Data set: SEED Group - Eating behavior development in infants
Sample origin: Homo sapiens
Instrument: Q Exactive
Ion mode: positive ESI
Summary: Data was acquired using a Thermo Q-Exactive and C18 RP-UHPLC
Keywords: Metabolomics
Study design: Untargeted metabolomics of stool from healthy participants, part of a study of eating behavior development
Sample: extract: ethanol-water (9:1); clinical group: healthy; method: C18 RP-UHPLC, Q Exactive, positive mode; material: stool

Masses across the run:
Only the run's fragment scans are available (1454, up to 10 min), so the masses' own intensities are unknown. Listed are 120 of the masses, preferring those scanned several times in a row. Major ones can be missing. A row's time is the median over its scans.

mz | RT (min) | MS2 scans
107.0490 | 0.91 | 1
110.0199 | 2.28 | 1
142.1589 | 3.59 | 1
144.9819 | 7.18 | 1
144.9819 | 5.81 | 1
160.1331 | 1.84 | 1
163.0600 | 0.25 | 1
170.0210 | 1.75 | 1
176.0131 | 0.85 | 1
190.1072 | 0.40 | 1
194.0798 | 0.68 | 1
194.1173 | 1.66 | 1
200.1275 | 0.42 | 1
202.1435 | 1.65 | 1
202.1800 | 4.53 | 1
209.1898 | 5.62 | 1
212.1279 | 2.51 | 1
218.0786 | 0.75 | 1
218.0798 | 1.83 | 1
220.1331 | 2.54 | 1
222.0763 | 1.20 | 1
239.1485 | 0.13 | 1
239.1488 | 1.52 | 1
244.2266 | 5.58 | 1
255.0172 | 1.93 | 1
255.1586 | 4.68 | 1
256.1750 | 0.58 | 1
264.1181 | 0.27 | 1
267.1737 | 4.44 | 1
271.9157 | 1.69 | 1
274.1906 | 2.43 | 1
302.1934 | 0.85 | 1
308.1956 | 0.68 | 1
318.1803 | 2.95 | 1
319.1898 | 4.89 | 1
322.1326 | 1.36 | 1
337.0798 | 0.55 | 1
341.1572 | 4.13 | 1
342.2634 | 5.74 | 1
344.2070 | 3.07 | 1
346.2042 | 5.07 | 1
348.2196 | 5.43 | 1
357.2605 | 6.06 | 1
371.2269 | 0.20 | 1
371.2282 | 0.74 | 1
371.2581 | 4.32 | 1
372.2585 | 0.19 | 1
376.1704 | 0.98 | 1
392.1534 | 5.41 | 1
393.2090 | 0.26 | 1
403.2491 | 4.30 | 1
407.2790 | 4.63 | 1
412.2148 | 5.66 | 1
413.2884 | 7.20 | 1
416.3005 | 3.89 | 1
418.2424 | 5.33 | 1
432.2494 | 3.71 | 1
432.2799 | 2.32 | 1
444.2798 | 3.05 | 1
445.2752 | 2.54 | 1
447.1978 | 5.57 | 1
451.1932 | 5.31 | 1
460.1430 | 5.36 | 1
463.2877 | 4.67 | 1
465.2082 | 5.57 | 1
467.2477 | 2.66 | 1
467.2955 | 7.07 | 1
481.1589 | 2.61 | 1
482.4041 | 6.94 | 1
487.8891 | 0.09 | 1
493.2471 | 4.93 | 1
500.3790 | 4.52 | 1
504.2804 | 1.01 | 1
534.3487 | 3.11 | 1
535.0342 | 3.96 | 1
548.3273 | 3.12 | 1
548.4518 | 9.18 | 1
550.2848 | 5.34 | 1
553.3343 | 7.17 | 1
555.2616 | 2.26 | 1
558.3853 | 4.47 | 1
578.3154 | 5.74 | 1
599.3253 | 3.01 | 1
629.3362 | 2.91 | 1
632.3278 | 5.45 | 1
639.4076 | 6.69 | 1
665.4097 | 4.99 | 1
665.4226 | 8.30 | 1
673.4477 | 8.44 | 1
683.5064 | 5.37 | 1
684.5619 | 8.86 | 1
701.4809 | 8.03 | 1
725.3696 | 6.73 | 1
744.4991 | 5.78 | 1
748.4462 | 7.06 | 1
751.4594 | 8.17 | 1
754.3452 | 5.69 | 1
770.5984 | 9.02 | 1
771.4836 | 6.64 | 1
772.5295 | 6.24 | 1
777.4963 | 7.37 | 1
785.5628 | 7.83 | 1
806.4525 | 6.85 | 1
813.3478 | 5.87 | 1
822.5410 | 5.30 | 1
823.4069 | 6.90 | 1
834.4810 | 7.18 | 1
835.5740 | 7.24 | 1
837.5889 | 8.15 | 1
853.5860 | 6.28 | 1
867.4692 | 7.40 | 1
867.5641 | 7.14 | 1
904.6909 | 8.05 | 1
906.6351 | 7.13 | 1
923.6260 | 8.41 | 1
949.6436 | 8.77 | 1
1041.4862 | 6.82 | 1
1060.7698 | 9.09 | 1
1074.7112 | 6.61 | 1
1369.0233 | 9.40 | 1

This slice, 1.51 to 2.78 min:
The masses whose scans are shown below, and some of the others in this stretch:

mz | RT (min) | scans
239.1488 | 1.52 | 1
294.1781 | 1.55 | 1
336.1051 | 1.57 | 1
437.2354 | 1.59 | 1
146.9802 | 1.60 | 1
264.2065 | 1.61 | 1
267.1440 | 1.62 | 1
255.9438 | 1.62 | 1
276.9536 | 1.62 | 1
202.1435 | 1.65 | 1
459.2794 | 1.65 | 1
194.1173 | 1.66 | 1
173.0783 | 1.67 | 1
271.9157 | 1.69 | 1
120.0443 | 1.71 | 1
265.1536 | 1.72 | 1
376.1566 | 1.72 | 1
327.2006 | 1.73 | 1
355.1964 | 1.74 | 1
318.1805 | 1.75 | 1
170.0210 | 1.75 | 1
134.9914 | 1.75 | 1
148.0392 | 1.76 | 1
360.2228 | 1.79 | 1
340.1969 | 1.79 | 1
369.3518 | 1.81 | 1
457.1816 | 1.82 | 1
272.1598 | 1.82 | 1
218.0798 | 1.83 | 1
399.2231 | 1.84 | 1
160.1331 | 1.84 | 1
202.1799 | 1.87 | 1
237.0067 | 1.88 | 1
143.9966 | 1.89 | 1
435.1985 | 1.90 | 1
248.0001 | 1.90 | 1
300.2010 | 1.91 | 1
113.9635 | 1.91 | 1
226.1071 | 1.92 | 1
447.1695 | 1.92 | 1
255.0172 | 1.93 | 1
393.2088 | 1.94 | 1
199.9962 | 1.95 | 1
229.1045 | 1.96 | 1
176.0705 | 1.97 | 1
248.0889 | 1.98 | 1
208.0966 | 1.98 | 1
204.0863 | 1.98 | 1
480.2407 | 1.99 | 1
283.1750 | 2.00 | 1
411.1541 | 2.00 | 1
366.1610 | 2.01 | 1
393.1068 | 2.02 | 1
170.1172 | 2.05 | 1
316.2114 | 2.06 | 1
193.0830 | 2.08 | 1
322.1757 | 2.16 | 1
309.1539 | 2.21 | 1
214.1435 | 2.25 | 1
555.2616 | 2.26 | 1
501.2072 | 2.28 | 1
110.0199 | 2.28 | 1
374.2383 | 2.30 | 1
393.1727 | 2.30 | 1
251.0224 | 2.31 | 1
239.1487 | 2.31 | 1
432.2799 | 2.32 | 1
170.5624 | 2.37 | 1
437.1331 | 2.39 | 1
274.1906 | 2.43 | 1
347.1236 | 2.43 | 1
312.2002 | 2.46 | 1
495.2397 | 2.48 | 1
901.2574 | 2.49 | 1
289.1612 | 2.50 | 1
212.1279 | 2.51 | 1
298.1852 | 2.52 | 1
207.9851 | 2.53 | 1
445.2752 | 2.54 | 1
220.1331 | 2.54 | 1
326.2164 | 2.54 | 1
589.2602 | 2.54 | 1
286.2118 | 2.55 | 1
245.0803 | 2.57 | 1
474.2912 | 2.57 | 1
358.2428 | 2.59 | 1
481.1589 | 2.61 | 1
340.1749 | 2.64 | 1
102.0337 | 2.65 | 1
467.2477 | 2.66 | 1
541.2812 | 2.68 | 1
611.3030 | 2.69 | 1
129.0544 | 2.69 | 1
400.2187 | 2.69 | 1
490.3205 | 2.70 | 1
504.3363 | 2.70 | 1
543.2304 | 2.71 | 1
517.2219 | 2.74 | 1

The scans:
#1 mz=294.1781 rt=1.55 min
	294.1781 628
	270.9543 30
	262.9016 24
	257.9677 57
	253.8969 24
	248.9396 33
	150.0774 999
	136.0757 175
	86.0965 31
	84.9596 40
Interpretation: No confident match or formula.

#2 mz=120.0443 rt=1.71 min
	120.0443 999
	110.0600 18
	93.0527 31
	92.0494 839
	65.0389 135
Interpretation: Likely 2-Aminobenzoic acid, Nc1ccccc1C(=O)O or a close isomer (C7H7NO2, [M+H-H2O]+). (p = 0.75).
Ranked candidates for C7H7NO2 [M+H-H2O]+: 2-Aminobenzoic acid, Nc1ccccc1C(=O)O 47%; other 53%
Fragment ions: m/z 65.0389 C5H5+ loss of C2HNO; m/z 92.0494 C6H6N+ loss of CO; m/z 120.0443 precursor

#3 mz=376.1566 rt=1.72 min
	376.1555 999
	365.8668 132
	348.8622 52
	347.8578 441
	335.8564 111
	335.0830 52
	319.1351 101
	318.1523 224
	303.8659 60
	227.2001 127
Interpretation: Not annotated.

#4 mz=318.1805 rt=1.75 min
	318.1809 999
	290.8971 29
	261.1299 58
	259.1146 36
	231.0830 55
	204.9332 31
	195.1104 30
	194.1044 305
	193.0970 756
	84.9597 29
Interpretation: Ion C17H24N3O3+, likely [M+H]+ of C17H23N3O3; structure open. (p = 0.79).
Fragment ions: m/z 193.0970 C10H13N2O2+; m/z 194.1044 C10H14N2O2+•; m/z 318.1809 precursor

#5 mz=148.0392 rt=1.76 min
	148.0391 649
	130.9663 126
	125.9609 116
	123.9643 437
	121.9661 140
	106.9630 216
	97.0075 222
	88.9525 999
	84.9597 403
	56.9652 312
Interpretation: No confident match or formula.

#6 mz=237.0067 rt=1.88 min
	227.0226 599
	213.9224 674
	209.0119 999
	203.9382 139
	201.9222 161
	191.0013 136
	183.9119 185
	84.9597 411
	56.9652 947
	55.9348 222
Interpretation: Reads as calcium adduct ion (CaC9H9O5+). (p = 0.55)

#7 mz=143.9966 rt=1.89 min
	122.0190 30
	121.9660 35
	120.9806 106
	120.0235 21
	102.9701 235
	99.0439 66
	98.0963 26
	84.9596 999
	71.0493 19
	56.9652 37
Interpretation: Reads as inorganic or metal-containing ion. A better scan would help confirm this. (p = 0.78)

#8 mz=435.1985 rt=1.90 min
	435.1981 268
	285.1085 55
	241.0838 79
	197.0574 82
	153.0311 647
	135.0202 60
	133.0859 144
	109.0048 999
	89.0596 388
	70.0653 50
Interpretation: Small ions: 89.0596 C4H9O2+, 70.0653 C4H8N+. Possible markers: 89.0596 (polyethylene glycol unit).

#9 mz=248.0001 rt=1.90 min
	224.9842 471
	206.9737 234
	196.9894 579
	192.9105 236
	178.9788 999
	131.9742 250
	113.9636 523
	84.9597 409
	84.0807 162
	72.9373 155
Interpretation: Unknown.

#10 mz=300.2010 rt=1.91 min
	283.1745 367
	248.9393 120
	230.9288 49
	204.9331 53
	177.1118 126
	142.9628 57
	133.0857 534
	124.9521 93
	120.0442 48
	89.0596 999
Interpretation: Likely Hexaethylene glycol, OCCOCCOCCOCCOCCOCCO (C12H26O7, [M+NH4]+). (p = 0.81).
Ranked candidates for C12H26O7 [M+NH4]+: Hexaethylene glycol, OCCOCCOCCOCCOCCOCCO 81%; other 19%
Fragment ions: m/z 89.0596 C4H9O2+ (piece *CCOCCO); m/z 283.1745 C12H27O7+ loss of NH3

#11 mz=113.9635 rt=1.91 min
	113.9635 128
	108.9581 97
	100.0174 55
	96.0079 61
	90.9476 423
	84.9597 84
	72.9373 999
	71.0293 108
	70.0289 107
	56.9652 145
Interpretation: Reads as iron adduct ion (FeC2H4NO+). (p = 0.97)

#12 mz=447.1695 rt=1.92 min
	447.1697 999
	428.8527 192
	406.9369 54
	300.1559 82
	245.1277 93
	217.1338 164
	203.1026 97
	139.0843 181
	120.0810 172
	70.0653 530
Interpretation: Small ions: 120.0810 C8H10N+, 70.0653 C4H8N+. Possible markers: 120.0810 (phenylalanine immonium), 70.0653 (proline immonium).

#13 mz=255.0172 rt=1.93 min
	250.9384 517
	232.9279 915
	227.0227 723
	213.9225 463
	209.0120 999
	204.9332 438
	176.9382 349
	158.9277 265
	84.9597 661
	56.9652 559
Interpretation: Reads as inorganic or metal-containing ion. (p = 0.65)

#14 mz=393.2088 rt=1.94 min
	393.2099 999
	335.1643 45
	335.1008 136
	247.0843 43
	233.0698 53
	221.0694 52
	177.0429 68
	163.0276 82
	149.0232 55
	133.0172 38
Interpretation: Reads as calcium adduct ion (CaC16H37N2O4S+). (p = 0.59)

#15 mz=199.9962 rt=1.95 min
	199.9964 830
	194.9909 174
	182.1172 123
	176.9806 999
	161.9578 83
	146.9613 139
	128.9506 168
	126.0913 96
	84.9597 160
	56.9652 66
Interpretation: Reads as inorganic or metal-containing ion. (p = 0.80)

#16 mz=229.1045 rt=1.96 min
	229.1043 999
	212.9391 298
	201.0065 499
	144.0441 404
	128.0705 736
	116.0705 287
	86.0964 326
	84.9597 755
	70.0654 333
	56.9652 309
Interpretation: Small ions: 86.0964 C5H12N+, 70.0654 C4H8N+. Possible markers: 86.0964 (leucine or isoleucine immonium), 70.0654 (proline immonium).

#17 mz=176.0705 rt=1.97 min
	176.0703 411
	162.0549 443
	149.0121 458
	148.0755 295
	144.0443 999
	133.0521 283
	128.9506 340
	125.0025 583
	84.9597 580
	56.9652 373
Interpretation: Ion C10H10NO2+, likely [M+H]+ of C10H9NO2; structure open.

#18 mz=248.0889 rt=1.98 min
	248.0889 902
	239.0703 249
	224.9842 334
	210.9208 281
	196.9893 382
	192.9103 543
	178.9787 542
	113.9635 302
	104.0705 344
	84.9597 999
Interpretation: The ion is C11H15NNaO4+. Another ion of the same compound would help confirm this. Some main peaks are unassigned, so the spectrum may be mixed.

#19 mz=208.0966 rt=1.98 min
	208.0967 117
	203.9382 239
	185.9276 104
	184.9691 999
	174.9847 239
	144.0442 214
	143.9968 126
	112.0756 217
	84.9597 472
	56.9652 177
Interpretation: Best ion formula, uncertain: C11H14NO3+. Some main peaks are unassigned, so the spectrum may be mixed.

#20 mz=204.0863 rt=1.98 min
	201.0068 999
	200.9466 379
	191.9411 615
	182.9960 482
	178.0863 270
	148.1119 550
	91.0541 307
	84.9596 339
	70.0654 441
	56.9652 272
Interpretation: The ion is C8H14NO5+. A better scan would help confirm this. Some main peaks are unassigned, so the spectrum may be mixed.

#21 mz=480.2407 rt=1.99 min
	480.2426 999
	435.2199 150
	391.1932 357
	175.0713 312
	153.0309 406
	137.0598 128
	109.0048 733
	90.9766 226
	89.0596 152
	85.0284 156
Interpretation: Ion C19H39NNaO11+, likely [M+Na]+ of C19H39NO11; structure open. Another ion of the same compound would help confirm this. (p = 0.73).
Fragment ions: m/z 85.0284 C4H5O2+; m/z 89.0596 C4H9O2+; m/z 137.0598 C8H9O2+; m/z 391.1932 C16H32NaO9+ loss of C3H7NO2; m/z 435.2199 C18H36NaO10+ loss of CH3NO; m/z 480.2426 precursor

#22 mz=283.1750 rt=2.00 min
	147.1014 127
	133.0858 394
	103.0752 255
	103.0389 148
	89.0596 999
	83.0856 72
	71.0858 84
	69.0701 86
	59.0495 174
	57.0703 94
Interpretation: Likely Hexaethylene glycol, OCCOCCOCCOCCOCCOCCO (C12H26O7, [M+H]+). (p = 0.78).
Ranked candidates for C12H26O7 [M+H]+: Hexaethylene glycol, OCCOCCOCCOCCOCCOCCO 78%; COCOCCOCCOCCOCCOCCO (in silico) 3%; other 19%
Fragment ions: m/z 57.0703 C4H9+; m/z 59.0495 C3H7O+; m/z 69.0701 C5H9+; m/z 71.0858 C5H11+; m/z 83.0856 C6H11+; m/z 89.0596 C4H9O2+ (piece *CCOCCO); m/z 103.0389 C4H7O3+; m/z 103.0752 C5H11O2+; m/z 147.1014 C7H15O3+

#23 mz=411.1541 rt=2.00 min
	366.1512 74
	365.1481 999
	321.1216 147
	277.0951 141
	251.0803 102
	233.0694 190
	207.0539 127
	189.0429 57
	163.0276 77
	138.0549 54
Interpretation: Candidate ion formulas, none certain: C14H27N4O8S+ 0.21. Mass differences fit CH2O2 to 365.1481. Small ions: 138.0549 C7H8NO2+.

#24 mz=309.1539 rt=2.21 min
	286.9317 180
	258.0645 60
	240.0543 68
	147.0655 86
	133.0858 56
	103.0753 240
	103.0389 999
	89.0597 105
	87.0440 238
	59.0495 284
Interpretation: Best ion formula, uncertain: C13H25O8+. (p = 0.79).
Fragment ions: m/z 59.0495 C3H7O+; m/z 87.0440 C4H7O2+; m/z 89.0597 C4H9O2+; m/z 103.0389 C4H7O3+; m/z 103.0753 C5H11O2+; m/z 147.0655 C6H11O4+

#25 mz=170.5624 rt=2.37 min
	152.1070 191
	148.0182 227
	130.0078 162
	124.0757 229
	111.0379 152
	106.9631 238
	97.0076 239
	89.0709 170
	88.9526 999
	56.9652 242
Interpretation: Unassigned.

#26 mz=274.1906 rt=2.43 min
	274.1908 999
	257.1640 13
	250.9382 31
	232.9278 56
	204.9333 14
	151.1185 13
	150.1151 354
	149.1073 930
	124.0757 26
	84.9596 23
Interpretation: Formula only (level 4): C16H23N3O, [M+H]+.
Fragment ions: m/z 149.1073 C9H13N2+; m/z 150.1151 C9H14N2+•; m/z 274.1908 precursor

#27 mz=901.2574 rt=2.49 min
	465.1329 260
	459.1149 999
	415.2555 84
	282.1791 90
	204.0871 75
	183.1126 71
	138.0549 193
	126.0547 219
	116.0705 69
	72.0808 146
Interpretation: Best ion formula, uncertain: C31H53N2O26S+. (p = 0.51).
Ranked candidates for C31H52N2O26S [M+H]+: CC(=O)NC1C(O)OC(CO)C(O)C1OC1OC(C)C(OC2OC(CO)C(O)C(OC3(C(=O)O)CC(O)C(NC(C)=O)C(C(OS(=O)(=O)O)C(O)CO)O3)C2O)C(O)C1O 16%; other 84%
Fragment ions: m/z 72.0808 C4H10N+; m/z 116.0705 C5H10NO2+; m/z 126.0547 C6H8NO2+; m/z 138.0549 C7H8NO2+; m/z 183.1126 C9H15N2O2+; m/z 204.0871 C8H14NO5+

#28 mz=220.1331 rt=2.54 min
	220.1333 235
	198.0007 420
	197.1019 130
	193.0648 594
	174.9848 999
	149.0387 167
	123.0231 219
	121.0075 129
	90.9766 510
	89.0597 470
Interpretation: Best ion formula, uncertain: C13H18NO2+. Some main peaks are unassigned, so the spectrum may be mixed.

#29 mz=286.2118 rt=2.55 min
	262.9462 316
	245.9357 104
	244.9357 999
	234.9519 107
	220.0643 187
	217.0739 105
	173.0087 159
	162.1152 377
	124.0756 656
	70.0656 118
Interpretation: Best ion formula, uncertain: C14H28N3O3+. This spectrum alone may not be enough to confirm it. Some main peaks are unassigned, so the spectrum may be mixed.

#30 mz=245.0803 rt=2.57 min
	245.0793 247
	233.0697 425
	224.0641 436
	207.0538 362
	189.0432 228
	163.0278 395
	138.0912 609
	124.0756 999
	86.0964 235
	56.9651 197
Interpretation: Small ions: 138.0912 C8H12NO+, 124.0756 C7H10NO+, 86.0964 C5H12N+. Possible markers: 86.0964 (leucine or isoleucine immonium).

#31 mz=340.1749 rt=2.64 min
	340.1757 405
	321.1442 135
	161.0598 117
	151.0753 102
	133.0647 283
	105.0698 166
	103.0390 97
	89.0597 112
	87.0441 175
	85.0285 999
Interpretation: The ion is C17H26NO6+. (p = 1.00).
Fragment ions: m/z 85.0285 C4H5O2+; m/z 87.0441 C4H7O2+; m/z 89.0597 C4H9O2+; m/z 103.0390 C4H7O3+; m/z 105.0698 C8H9+; m/z 133.0647 C9H9O+; m/z 151.0753 C9H11O2+; m/z 161.0598 C10H9O2+; m/z 340.1757 precursor

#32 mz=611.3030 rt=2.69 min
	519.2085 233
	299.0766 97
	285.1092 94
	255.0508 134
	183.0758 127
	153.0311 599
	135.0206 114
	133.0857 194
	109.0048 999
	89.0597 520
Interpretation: Small ions: 89.0597 C4H9O2+. Possible markers: 89.0597 (polyethylene glycol unit).

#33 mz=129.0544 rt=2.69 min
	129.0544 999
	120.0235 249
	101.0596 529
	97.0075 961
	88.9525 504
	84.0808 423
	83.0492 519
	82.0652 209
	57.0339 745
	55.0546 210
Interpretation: Mass differences fit CO to 101.0596, CH2O2 to 83.0492, C2H2O3 to 55.0546. Small ions: 101.0596 C5H9O2+, 83.0492 C5H7O+, 57.0339 C3H5O+, 55.0546 C4H7+.

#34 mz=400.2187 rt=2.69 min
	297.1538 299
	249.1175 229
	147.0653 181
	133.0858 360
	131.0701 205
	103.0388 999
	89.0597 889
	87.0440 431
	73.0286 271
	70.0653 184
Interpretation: Ion C16H34NO10+, likely [M+NH4]+ of C16H30O10; structure open. (p = 0.77).
Fragment ions: m/z 73.0286 C3H5O2+; m/z 87.0440 C4H7O2+; m/z 89.0597 C4H9O2+; m/z 103.0388 C4H7O3+; m/z 131.0701 C6H11O3+; m/z 147.0653 C6H11O4+; m/z 297.1538 C12H25O8+

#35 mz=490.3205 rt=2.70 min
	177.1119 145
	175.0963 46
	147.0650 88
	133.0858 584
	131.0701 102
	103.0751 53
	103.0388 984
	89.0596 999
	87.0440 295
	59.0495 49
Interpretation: [M+NH4]+ of C21H44O11; best candidate, uncertain: COCCOCCOCCOCCOCCOCCOCCOCCOCCOCCO. (p = 0.53).
Ranked candidates for C21H44O11 [M+NH4]+: COCCOCCOCCOCCOCCOCCOCCOCCOCCOCCO 53%; other 47%
Fragment ions: m/z 59.0495 C3H7O+; m/z 87.0440 C4H7O2+; m/z 89.0596 C4H9O2+; m/z 103.0388 C4H7O3+; m/z 103.0751 C5H11O2+; m/z 131.0701 C6H11O3+; m/z 147.0650 C6H11O4+; m/z 175.0963 C8H15O4+; m/z 177.1119 C8H17O4+

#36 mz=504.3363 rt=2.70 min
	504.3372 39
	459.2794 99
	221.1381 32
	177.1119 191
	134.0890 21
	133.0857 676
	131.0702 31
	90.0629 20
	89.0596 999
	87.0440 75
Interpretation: [M+NH4]+ of C22H46O11; best candidate, uncertain: CCOCCOCCOCCOCCOCCOCCOCCOCCOCCOCCO. (p = 0.64).
Ranked candidates for C22H46O11 [M+NH4]+: CCOCCOCCOCCOCCOCCOCCOCCOCCOCCOCCO 64%; OCCOCCOCCOCCOCCCCOCCOCCOCCOCCOCCO 3%; other 33%
Fragment ions: m/z 87.0440 C4H7O2+; m/z 89.0596 C4H9O2+; m/z 177.1119 C8H17O4+; m/z 459.2794 C20H43O11+ loss of C2H7N; m/z 504.3372 precursor

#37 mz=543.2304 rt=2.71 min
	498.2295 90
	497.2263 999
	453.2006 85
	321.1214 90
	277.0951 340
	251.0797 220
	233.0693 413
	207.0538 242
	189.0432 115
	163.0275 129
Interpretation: Best ion formula, uncertain: C26H36N2NaO9+. Another ion of the same compound would help confirm this. (p = 0.75).
Fragment ions: m/z 233.0693 C13H10N2NaO+; m/z 251.0797 C13H12N2NaO2+; m/z 277.0951 C15H14N2NaO2+; m/z 321.1214 C17H18N2NaO3+; m/z 497.2263 C25H34N2NaO7+ loss of CH2O2

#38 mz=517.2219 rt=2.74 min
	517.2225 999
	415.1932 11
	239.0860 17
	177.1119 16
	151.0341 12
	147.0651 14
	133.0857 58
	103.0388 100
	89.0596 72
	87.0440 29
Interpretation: Candidate ion formulas, none certain: C19H37N2O14+ 0.16. Small ions: 147.0651 C6H11O4+, 103.0388 C4H7O3+, 89.0596 C4H9O2+, 87.0440 C4H7O2+. Possible markers: 89.0596 (polyethylene glycol unit).

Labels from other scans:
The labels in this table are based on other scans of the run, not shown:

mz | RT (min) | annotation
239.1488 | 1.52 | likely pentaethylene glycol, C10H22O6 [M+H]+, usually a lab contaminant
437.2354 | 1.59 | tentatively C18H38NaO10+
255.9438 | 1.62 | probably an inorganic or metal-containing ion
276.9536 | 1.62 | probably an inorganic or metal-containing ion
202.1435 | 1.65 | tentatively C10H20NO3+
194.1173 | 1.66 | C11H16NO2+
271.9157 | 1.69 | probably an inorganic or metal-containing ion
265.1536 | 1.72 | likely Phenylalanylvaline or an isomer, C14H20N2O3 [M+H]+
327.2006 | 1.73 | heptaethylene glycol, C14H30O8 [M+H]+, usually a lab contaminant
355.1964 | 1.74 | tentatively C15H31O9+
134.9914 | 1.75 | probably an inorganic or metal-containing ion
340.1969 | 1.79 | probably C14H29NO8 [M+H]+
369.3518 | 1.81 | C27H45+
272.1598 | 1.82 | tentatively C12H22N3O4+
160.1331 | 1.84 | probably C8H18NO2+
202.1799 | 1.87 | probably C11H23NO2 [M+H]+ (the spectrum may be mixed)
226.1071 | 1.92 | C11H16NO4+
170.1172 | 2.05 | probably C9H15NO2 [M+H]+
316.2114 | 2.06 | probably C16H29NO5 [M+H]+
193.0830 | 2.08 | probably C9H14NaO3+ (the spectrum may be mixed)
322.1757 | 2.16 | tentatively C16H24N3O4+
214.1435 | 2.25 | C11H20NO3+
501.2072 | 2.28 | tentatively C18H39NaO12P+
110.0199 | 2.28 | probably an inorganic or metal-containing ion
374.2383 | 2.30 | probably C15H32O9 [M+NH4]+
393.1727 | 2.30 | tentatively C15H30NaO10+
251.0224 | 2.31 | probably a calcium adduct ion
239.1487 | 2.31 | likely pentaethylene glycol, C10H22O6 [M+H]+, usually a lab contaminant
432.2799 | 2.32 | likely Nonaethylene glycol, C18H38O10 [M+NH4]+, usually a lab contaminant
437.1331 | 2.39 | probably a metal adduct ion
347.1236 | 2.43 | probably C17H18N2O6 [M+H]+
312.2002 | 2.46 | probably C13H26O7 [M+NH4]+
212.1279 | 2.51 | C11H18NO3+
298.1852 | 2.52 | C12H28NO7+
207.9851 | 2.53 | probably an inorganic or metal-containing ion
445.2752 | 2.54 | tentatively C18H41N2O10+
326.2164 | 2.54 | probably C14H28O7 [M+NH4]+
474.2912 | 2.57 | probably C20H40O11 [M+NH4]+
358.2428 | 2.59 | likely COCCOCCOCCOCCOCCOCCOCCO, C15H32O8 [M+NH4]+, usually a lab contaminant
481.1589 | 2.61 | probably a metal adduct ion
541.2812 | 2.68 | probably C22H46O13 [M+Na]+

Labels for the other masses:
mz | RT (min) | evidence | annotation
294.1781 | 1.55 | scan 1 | not assigned
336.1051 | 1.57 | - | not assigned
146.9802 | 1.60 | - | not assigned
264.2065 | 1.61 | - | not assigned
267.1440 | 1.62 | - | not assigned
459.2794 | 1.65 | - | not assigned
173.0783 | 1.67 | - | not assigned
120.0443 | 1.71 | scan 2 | likely 2-Aminobenzoic acid or an isomer, C7H7NO2 [M+H-H2O]+
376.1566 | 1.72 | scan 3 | not assigned
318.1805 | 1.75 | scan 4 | probably C17H23N3O3 [M+H]+
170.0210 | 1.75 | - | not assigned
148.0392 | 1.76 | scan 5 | not assigned
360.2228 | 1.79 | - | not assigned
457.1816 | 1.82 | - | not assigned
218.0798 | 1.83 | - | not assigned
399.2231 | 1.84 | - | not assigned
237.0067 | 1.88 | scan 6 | probably a calcium adduct ion
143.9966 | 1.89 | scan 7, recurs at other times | probably an inorganic or metal-containing ion (perhaps background, or a peak's tail)
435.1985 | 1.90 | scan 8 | not assigned
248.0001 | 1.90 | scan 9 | not assigned
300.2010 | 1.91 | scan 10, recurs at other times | likely Hexaethylene glycol, C12H26O7 [M+NH4]+, usually a lab contaminant (perhaps background, or a peak's tail)
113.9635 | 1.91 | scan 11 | probably an iron adduct ion
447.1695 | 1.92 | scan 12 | not assigned
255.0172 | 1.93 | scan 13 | probably an inorganic or metal-containing ion
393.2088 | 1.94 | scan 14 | probably a calcium adduct ion
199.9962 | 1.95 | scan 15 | probably an inorganic or metal-containing ion
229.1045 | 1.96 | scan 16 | not assigned
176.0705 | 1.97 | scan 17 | probably C10H9NO2 [M+H]+
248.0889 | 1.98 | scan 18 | probably C11H15NNaO4+ (the spectrum may be mixed)
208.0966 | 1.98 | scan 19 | tentatively C11H14NO3+ (the spectrum may be mixed)
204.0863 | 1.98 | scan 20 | probably C8H14NO5+ (the spectrum may be mixed)
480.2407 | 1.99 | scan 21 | probably C19H39NO11 [M+Na]+
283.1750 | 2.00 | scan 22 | likely Hexaethylene glycol, C12H26O7 [M+H]+, usually a lab contaminant
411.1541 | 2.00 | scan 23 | not assigned
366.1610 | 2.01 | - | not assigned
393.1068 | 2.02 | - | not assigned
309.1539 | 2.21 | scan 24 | tentatively C13H25O8+
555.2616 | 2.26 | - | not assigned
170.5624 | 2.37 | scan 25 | not assigned
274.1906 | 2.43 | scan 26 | probably C16H23N3O [M+H]+
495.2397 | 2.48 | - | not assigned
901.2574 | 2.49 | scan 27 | tentatively C31H53N2O26S+
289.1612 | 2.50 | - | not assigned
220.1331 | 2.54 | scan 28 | tentatively C13H18NO2+ (the spectrum may be mixed)
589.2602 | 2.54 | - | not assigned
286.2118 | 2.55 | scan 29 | tentatively C14H28N3O3+ (the spectrum may be mixed)
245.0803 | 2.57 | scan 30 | not assigned
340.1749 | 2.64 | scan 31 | C17H26NO6+
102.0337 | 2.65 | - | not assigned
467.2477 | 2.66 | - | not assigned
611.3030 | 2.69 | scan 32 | not assigned
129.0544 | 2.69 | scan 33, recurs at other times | not assigned (perhaps background, or a peak's tail)
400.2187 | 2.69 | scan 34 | probably C16H30O10 [M+NH4]+
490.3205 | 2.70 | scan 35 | tentatively COCCOCCOCCOCCOCCOCCOCCOCCOCCOCCO, C21H44O11 [M+NH4]+, usually a lab contaminant
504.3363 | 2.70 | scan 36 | tentatively CCOCCOCCOCCOCCOCCOCCOCCOCCOCCOCCO, C22H46O11 [M+NH4]+, usually a lab contaminant
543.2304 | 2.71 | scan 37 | tentatively C26H36N2NaO9+
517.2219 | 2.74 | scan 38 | not assigned